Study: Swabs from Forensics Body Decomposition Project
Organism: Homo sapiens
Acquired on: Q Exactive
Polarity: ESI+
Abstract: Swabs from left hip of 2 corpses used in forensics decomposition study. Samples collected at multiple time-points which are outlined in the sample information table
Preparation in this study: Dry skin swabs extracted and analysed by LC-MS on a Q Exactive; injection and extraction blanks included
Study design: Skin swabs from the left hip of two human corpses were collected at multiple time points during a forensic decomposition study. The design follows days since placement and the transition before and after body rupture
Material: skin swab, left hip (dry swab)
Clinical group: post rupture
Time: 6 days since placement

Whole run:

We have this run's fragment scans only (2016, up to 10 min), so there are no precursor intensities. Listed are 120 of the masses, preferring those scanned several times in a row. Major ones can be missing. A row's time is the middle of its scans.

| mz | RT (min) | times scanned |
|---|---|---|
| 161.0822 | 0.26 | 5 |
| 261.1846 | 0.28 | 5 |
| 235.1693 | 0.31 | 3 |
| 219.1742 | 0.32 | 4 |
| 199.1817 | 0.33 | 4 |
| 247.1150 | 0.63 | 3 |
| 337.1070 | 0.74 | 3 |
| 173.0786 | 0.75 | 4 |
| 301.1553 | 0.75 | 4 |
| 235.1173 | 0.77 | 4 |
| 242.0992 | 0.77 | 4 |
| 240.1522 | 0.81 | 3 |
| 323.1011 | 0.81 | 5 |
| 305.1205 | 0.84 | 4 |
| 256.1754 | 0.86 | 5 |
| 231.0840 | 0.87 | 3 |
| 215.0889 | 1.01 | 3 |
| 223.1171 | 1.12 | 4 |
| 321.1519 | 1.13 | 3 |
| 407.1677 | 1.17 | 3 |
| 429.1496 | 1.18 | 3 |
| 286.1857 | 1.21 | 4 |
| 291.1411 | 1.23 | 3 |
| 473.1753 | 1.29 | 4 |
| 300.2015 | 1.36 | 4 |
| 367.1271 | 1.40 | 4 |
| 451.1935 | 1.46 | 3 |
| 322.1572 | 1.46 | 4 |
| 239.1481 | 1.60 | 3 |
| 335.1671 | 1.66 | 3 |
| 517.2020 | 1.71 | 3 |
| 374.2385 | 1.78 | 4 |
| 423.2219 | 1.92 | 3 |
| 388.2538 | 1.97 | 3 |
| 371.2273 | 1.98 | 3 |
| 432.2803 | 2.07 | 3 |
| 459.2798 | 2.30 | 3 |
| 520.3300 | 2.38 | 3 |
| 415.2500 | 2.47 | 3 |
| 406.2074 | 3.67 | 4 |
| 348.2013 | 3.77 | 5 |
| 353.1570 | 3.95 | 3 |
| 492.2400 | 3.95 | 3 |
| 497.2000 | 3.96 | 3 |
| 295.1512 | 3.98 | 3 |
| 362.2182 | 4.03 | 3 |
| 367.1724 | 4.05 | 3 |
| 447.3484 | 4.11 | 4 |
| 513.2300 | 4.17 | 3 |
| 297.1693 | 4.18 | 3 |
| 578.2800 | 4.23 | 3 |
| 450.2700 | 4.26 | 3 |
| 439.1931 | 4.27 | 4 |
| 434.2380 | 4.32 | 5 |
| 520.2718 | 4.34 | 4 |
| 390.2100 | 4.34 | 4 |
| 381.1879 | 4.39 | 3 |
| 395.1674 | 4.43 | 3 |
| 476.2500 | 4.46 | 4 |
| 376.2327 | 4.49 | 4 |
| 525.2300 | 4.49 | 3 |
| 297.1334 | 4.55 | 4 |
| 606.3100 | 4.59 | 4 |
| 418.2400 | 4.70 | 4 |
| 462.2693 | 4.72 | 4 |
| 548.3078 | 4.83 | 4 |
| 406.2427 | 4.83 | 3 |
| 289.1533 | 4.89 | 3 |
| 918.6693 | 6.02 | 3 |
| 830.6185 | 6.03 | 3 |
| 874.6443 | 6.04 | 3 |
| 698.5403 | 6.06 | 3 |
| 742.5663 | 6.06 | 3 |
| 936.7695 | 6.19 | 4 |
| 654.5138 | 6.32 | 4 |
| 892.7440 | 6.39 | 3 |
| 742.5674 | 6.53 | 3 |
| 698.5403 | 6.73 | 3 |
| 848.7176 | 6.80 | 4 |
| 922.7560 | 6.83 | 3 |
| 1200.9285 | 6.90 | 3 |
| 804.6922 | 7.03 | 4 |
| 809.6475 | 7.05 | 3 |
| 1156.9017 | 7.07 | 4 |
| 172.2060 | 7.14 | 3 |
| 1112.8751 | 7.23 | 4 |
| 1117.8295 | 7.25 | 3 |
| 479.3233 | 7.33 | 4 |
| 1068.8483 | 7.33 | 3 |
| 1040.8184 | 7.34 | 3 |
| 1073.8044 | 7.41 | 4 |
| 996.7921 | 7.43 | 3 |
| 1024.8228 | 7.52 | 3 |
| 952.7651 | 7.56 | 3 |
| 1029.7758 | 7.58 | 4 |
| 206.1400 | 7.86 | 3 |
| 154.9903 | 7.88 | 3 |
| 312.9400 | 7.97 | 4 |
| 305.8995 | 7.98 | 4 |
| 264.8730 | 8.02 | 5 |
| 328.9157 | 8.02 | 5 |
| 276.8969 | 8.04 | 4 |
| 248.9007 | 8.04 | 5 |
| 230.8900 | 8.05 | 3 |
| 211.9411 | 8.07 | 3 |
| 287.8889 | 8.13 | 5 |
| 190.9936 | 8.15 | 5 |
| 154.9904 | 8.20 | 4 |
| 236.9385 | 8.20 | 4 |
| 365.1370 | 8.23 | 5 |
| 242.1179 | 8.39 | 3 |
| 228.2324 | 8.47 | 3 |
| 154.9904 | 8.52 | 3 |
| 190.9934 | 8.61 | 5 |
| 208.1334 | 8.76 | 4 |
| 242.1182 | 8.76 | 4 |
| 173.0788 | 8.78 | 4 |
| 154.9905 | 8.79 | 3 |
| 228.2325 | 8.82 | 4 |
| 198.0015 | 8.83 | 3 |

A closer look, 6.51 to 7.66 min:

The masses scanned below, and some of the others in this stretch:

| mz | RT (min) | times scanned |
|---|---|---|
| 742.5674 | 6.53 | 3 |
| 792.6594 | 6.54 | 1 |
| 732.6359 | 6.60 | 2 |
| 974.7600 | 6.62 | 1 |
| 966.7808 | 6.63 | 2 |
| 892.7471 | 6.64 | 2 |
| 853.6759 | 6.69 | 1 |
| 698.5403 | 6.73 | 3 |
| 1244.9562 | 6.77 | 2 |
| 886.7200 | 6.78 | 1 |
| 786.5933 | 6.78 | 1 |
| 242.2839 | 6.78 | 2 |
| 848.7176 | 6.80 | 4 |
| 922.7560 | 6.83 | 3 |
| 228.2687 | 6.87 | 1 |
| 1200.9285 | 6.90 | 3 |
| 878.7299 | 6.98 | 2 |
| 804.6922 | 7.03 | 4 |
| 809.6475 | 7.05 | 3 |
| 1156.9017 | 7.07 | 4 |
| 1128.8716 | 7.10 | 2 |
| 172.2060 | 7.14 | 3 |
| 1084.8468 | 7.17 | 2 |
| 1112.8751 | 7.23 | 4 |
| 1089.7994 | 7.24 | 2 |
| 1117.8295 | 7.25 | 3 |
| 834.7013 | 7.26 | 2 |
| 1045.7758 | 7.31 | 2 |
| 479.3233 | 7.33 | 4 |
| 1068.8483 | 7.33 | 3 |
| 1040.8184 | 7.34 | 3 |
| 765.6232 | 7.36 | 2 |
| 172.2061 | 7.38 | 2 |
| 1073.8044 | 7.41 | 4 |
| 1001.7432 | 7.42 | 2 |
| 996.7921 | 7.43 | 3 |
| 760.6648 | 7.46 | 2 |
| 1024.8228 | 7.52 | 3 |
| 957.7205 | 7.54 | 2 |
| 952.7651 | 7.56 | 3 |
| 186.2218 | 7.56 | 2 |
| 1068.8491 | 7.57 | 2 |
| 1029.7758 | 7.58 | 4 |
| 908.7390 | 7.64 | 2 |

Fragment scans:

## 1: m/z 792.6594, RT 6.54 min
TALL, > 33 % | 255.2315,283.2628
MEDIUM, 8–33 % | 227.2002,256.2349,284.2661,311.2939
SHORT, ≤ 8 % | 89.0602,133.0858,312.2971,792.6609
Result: [M+NH4]+ of C44H86O10; a weak lead is CCCCCCCCCCCCCCCCCC(=O)OCCOCCOCCOCCOCCOCCOCCOC(=O)CCCCCCCCCCC or something close to it. (p = 0.56). Class: Glycerolipids.
Fragment ions: 792.6609 C44H90NO10+ precursor | 311.2939 C20H39O2+ | 283.2628 C18H35O2+ | 255.2315 C16H31O2+ | 227.2002 C14H27O2+

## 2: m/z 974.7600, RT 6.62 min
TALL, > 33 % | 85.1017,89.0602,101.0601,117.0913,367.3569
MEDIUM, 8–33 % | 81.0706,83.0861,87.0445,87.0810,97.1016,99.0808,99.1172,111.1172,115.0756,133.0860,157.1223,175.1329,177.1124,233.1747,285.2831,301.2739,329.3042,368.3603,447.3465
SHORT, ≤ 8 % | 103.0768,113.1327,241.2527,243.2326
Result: Fragments with one fitting formula: 113.1327 C8H17+, 111.1172 C8H15+, 103.0768 C5H11O2+, 99.1172 C7H15+, 97.1016 C7H13+, 89.0602 C4H9O2+, 87.0445 C4H7O2+, 85.1017 C6H13+, 83.0861 C6H11+, 81.0706 C6H9+. Possible markers: 89.0602 (polyethylene glycol unit).

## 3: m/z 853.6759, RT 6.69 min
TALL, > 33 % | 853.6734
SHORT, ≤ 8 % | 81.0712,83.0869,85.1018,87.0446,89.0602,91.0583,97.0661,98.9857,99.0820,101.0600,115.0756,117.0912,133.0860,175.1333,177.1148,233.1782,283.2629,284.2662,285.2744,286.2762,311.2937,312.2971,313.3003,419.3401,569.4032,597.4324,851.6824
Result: [M+Na]+ of C48H94O10; a weak lead is CCCCCCCCCCCCCCCCCC(=O)OCCOCCOCCOCCOCCOCCOCCOC(=O)CCCCCCCCCCCCCCC or something close to it. (p = 0.60).
Fragment ions: 853.6734 C48H94NaO10+ precursor | 597.4324 C32H62NaO8+ | 569.4032 C30H58NaO8+ | 419.3401 C23H47O6+ | 311.2937 C20H39O2+ | 283.2629 C18H35O2+ | 175.1333 C9H19O3+ | 117.0912 C6H13O2+ | 115.0756 C6H11O2+ | 101.0600 C5H9O2+ | 99.0820 C6H11O+ | 97.0661 C6H9O+ | 87.0446 C4H7O2+ | 85.1018 C6H13+ | 83.0869 C6H11+ | 81.0712 C6H9+

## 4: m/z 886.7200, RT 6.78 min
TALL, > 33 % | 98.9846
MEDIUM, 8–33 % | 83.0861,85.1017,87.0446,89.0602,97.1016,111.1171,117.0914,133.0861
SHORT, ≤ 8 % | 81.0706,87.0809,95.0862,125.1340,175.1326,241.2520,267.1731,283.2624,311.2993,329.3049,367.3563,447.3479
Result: Ion formula probably C47H100NO13+. This scan alone may not settle the call. Much of the strong signal is not assigned to this ion.

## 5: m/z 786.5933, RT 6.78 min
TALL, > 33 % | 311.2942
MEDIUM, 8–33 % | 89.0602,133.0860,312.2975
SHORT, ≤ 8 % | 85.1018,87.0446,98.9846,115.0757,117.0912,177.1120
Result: [M+NH4]+ of C40H80O13; a weak lead is CCCCCCCCCCCCCCCCCC(=O)OCCOCCOCCOCCOCCOCCOCCOCCOCCOCCOCCO or something close to it. (p = 0.67). Class: Fatty Acyls.
Fragment ions: 311.2942 C20H39O2+ | 117.0912 C6H13O2+ | 89.0602 C4H9O2+ | 87.0446 C4H7O2+

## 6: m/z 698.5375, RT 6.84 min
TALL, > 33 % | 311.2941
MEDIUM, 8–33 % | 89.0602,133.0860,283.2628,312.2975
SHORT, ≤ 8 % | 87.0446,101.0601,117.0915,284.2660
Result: [M+NH4]+ of C36H72O11; probably CCCCCCCCCCCCCCCCCC(=O)OCCOCCOCCOCCOCCOCCOCCOCCOCCO or a near isomer. (p = 0.73). Class: Fatty Acyls.
Fragment ions: 311.2941 C20H39O2+ | 283.2628 C18H35O2+ | 89.0602 C4H9O2+

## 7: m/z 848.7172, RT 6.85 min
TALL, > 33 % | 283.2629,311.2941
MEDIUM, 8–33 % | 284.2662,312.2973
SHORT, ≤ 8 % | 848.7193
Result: [M+NH4]+ of C48H94O10; probably CCCCCCCCCCCCCCCCCC(=O)OCCOCCOCCOCCOCCOCCOCCOC(=O)CCCCCCCCCCCCCCC or a near isomer. (p = 0.75). Class: Glycerolipids.
Fragment ions: 848.7193 C48H98NO10+ precursor | 311.2941 C20H39O2+ | 283.2629 C18H35O2+

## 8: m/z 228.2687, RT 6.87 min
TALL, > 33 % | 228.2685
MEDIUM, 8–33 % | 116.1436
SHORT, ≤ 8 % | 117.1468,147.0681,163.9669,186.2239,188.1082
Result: Composition C15H34N+; not identified further. (p = 0.97). Class: Organonitrogen compounds. This scan alone may not settle the call.
Fragment ions: 228.2685 C15H34N+ precursor | 116.1436 C7H18N+

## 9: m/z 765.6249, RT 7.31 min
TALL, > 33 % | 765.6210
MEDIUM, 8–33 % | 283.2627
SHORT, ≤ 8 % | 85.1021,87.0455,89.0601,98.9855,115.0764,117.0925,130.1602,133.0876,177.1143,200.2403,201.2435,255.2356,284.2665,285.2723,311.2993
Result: Fragments with one fitting formula: 117.0925 C6H13O2+, 89.0601 C4H9O2+, 87.0455 C4H7O2+, 85.1021 C6H13+.

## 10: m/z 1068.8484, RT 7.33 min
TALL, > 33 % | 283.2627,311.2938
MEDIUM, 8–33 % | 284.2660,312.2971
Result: [M+NH4]+ of C58H114O15; probably CCCCCCCCCCCCCCCCCC(=O)OCCOCCOCCOCCOCCOCCOCCOCCOCCOCCOCCOCCOC(=O)CCCCCCCCCCCCCCC or a near isomer. (p = 0.74).
Fragment ions: 311.2938 C20H39O2+ | 283.2627 C18H35O2+

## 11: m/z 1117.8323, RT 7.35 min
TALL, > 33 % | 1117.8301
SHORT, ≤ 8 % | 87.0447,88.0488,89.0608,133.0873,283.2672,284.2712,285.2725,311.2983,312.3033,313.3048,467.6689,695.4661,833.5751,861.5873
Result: Fragments with one fitting formula: 89.0608 C4H9O2+, 87.0447 C4H7O2+. Possible markers: 89.0608 (polyethylene glycol unit).

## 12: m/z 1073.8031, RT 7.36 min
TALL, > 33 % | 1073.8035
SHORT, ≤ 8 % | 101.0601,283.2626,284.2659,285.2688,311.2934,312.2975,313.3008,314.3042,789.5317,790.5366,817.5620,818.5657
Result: Elutes with scan 10, and the two masses fit one molecule, C58H114O15, as [M+NH4]+ there and [M+Na]+ here. The ion is then C58H114NaO15+.

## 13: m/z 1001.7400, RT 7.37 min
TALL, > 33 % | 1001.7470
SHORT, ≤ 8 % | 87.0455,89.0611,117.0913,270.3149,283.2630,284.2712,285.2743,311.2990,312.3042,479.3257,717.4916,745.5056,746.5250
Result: Fragments with one fitting formula: 89.0611 C4H9O2+, 87.0455 C4H7O2+. Possible markers: 89.0611 (polyethylene glycol unit).

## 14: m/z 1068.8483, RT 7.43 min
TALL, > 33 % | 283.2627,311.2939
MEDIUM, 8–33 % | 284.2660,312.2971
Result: [M+NH4]+ of C58H114O15; probably CCCCCCCCCCCCCCCCCC(=O)OCCOCCOCCOCCOCCOCCOCCOCCOCCOCCOCCOCCOC(=O)CCCCCCCCCCCCCCC or a near isomer. (p = 0.74).
Fragment ions: 311.2939 C20H39O2+ | 283.2627 C18H35O2+

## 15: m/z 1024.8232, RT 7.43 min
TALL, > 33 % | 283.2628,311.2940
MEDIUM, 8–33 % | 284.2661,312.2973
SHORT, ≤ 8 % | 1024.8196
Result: Ion formula probably C56H114NO14+. (p = 0.61).
Candidates for C56H110O14 [M+NH4]+, with the chance of each: CCCCCCCCCCCCCCCCCC(=O)OCCOCCOCCOCCOCCOCCOCCOCCOCCOCCOCCOC(=O)CCCCCCCCCCCCCCC, p=0.53 | none of these, p=0.47
Fragment ions: 1024.8196 C56H114NO14+ precursor | 311.2940 C20H39O2+ | 283.2628 C18H35O2+

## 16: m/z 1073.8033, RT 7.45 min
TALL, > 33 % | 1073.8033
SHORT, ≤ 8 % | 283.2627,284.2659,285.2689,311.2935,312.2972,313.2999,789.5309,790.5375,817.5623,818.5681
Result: Appears at about the same time as scan 10, and the two masses fit one molecule, C58H114O15, as [M+NH4]+ there and [M+Na]+ here. The ion is then C58H114NaO15+.
Fragment ions: 1073.8033 C58H114NaO15+ precursor | 817.5623 C42H82NaO13+ | 789.5309 C40H78NaO13+ | 311.2935 C20H39O2+ | 283.2627 C18H35O2+

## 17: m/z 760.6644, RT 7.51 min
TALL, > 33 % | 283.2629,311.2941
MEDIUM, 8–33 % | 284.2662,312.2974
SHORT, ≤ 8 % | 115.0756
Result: [M+NH4]+ of C44H86O8; probably CCCCCCCCCCCCCCCCCC(=O)OCCOCCOCCOCCOCCOC(=O)CCCCCCCCCCCCCCC or a near isomer. (p = 0.78). Class: Glycerolipids.
Fragment ions: 311.2941 C20H39O2+ | 283.2629 C18H35O2+ | 115.0756 C6H11O2+

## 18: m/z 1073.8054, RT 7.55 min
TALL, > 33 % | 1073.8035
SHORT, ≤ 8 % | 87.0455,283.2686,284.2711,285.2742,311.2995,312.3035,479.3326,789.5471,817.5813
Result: This mass peaks at the same time as that of scan 10, and the two masses fit one molecule, C58H114O15, as [M+NH4]+ there and [M+Na]+ here. [M+Na]+ of C58H114O15; a weak lead is CCCCCCCCCCCCCCCCCC(=O)OCCOCCOCCOCCOCCOCCOCCOCCOCCOCCOCCOCCOC(=O)CCCCCCCCCCCCCCC or something close to it. This scan alone may not settle the call. (p = 0.58).
Fragment ions: 1073.8035 C58H114NaO15+ precursor | 87.0455 C4H7O2+

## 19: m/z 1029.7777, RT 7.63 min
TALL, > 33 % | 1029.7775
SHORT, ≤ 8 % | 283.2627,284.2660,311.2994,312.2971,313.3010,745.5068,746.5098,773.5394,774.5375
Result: [M+Na]+ of C56H110O14; a weak lead is CCCCCCCCCCCCCCCCCC(=O)OCCOCCOCCOCCOCCOCCOCCOCCOCCOCCOCCOC(=O)CCCCCCCCCCCCCCC or something close to it.

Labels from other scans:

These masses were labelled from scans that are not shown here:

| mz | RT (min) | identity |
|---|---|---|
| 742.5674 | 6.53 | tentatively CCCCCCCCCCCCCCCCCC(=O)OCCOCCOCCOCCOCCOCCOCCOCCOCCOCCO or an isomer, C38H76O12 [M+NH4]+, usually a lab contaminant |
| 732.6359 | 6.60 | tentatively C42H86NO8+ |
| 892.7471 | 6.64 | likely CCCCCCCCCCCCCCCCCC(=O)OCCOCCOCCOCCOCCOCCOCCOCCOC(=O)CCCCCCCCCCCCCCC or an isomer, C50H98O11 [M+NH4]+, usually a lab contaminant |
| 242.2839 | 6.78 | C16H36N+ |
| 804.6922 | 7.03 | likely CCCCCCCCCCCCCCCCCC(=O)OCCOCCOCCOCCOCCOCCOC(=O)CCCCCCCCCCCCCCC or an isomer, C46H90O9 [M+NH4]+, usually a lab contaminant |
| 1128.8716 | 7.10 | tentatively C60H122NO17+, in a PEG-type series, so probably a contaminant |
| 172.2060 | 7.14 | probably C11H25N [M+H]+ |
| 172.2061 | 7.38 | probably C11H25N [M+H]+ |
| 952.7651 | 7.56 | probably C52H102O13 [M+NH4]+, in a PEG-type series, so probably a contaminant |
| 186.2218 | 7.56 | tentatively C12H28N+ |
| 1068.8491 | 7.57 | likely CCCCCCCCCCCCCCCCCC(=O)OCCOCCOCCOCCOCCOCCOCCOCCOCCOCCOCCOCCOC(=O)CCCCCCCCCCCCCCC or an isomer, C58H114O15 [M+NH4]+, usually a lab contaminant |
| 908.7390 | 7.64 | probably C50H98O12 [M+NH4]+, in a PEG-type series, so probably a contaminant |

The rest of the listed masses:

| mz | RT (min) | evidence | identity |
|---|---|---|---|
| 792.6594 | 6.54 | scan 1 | tentatively CCCCCCCCCCCCCCCCCC(=O)OCCOCCOCCOCCOCCOCCOCCOC(=O)CCCCCCCCCCC or an isomer, C44H86O10 [M+NH4]+, usually a lab contaminant |
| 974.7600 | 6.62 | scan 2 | unknown |
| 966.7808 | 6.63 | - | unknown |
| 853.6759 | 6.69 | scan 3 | tentatively CCCCCCCCCCCCCCCCCC(=O)OCCOCCOCCOCCOCCOCCOCCOC(=O)CCCCCCCCCCCCCCC or an isomer, C48H94O10 [M+Na]+, usually a lab contaminant |
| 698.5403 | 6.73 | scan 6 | likely CCCCCCCCCCCCCCCCCC(=O)OCCOCCOCCOCCOCCOCCOCCOCCOCCO or an isomer, C36H72O11 [M+NH4]+, usually a lab contaminant |
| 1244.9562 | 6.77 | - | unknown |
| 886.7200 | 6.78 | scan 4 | tentatively C47H100NO13+ (the spectrum may be mixed) |
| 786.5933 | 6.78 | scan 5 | tentatively CCCCCCCCCCCCCCCCCC(=O)OCCOCCOCCOCCOCCOCCOCCOCCOCCOCCOCCO or an isomer, C40H80O13 [M+NH4]+, usually a lab contaminant |
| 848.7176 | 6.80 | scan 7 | likely CCCCCCCCCCCCCCCCCC(=O)OCCOCCOCCOCCOCCOCCOCCOC(=O)CCCCCCCCCCCCCCC or an isomer, C48H94O10 [M+NH4]+, usually a lab contaminant |
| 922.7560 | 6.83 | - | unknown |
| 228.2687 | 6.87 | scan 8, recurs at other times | probably C15H34N+ (perhaps background, or a peak's tail) |
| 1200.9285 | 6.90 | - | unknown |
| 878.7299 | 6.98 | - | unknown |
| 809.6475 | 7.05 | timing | probably [M+Na]+ of the molecule that gives 804.6922 (C46H90O9), usually a lab contaminant |
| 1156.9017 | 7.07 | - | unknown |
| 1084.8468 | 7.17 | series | probably an ethoxylated polymer, one of a series with steps of C2H4O |
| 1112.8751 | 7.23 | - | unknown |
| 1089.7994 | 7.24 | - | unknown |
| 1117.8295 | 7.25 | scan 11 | unknown |
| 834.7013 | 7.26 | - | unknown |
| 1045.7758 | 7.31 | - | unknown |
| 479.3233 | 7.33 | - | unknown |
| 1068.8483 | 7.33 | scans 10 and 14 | likely CCCCCCCCCCCCCCCCCC(=O)OCCOCCOCCOCCOCCOCCOCCOCCOCCOCCOCCOCCOC(=O)CCCCCCCCCCCCCCC or an isomer, C58H114O15 [M+NH4]+, usually a lab contaminant |
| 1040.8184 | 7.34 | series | probably an ethoxylated polymer, one of a series with steps of C2H4O |
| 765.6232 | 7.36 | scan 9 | unknown |
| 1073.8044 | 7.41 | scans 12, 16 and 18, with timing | probably [M+Na]+ of the molecule that gives 1068.8483 (C58H114O15), usually a lab contaminant |
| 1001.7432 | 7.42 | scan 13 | unknown |
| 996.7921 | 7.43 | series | probably an ethoxylated polymer, one of a series with steps of C2H4O |
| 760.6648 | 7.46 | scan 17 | likely CCCCCCCCCCCCCCCCCC(=O)OCCOCCOCCOCCOCCOC(=O)CCCCCCCCCCCCCCC or an isomer, C44H86O8 [M+NH4]+, usually a lab contaminant |
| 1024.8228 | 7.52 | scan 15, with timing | probably [M+NH4]+ of the molecule that gives 1029.7758 (C56H110O14), usually a lab contaminant |
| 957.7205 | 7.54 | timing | probably [M+Na]+ of the molecule that gives 952.7651 (C52H102O13), in a PEG-type series, so probably a contaminant |
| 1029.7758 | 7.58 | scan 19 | tentatively CCCCCCCCCCCCCCCCCC(=O)OCCOCCOCCOCCOCCOCCOCCOCCOCCOCCOCCOC(=O)CCCCCCCCCCCCCCC or an isomer, C56H110O14 [M+Na]+, usually a lab contaminant |

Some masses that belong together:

- At 7.03 min, 2 masses probably come from one molecule, likely CCCCCCCCCCCCCCCCCC(=O)OCCOCCOCCOCCOCCOCCOC(=O)CCCCCCCCCCCCCCC or an isomer (C46H90O9), usually a lab contaminant: 804.6922 [M+NH4]+ and 809.6475 [M+Na]+.
- At 7.33 min, 2 masses probably come from one molecule, likely CCCCCCCCCCCCCCCCCC(=O)OCCOCCOCCOCCOCCOCCOCCOCCOCCOCCOCCOCCOC(=O)CCCCCCCCCCCCCCC or an isomer (C58H114O15), usually a lab contaminant: 1068.8483 [M+NH4]+ and 1073.8044 [M+Na]+.
- At 7.56 min, 2 masses probably come from one molecule, C52H102O13, in a PEG-type series, so probably a contaminant: 952.7651 [M+NH4]+ and 957.7205 [M+Na]+.
- At 7.58 min, 2 masses probably come from one molecule, tentatively CCCCCCCCCCCCCCCCCC(=O)OCCOCCOCCOCCOCCOCCOCCOCCOCCOCCOCCOC(=O)CCCCCCCCCCCCCCC or an isomer (C56H110O14), usually a lab contaminant: 1029.7758 [M+Na]+ and 1024.8228 [M+NH4]+.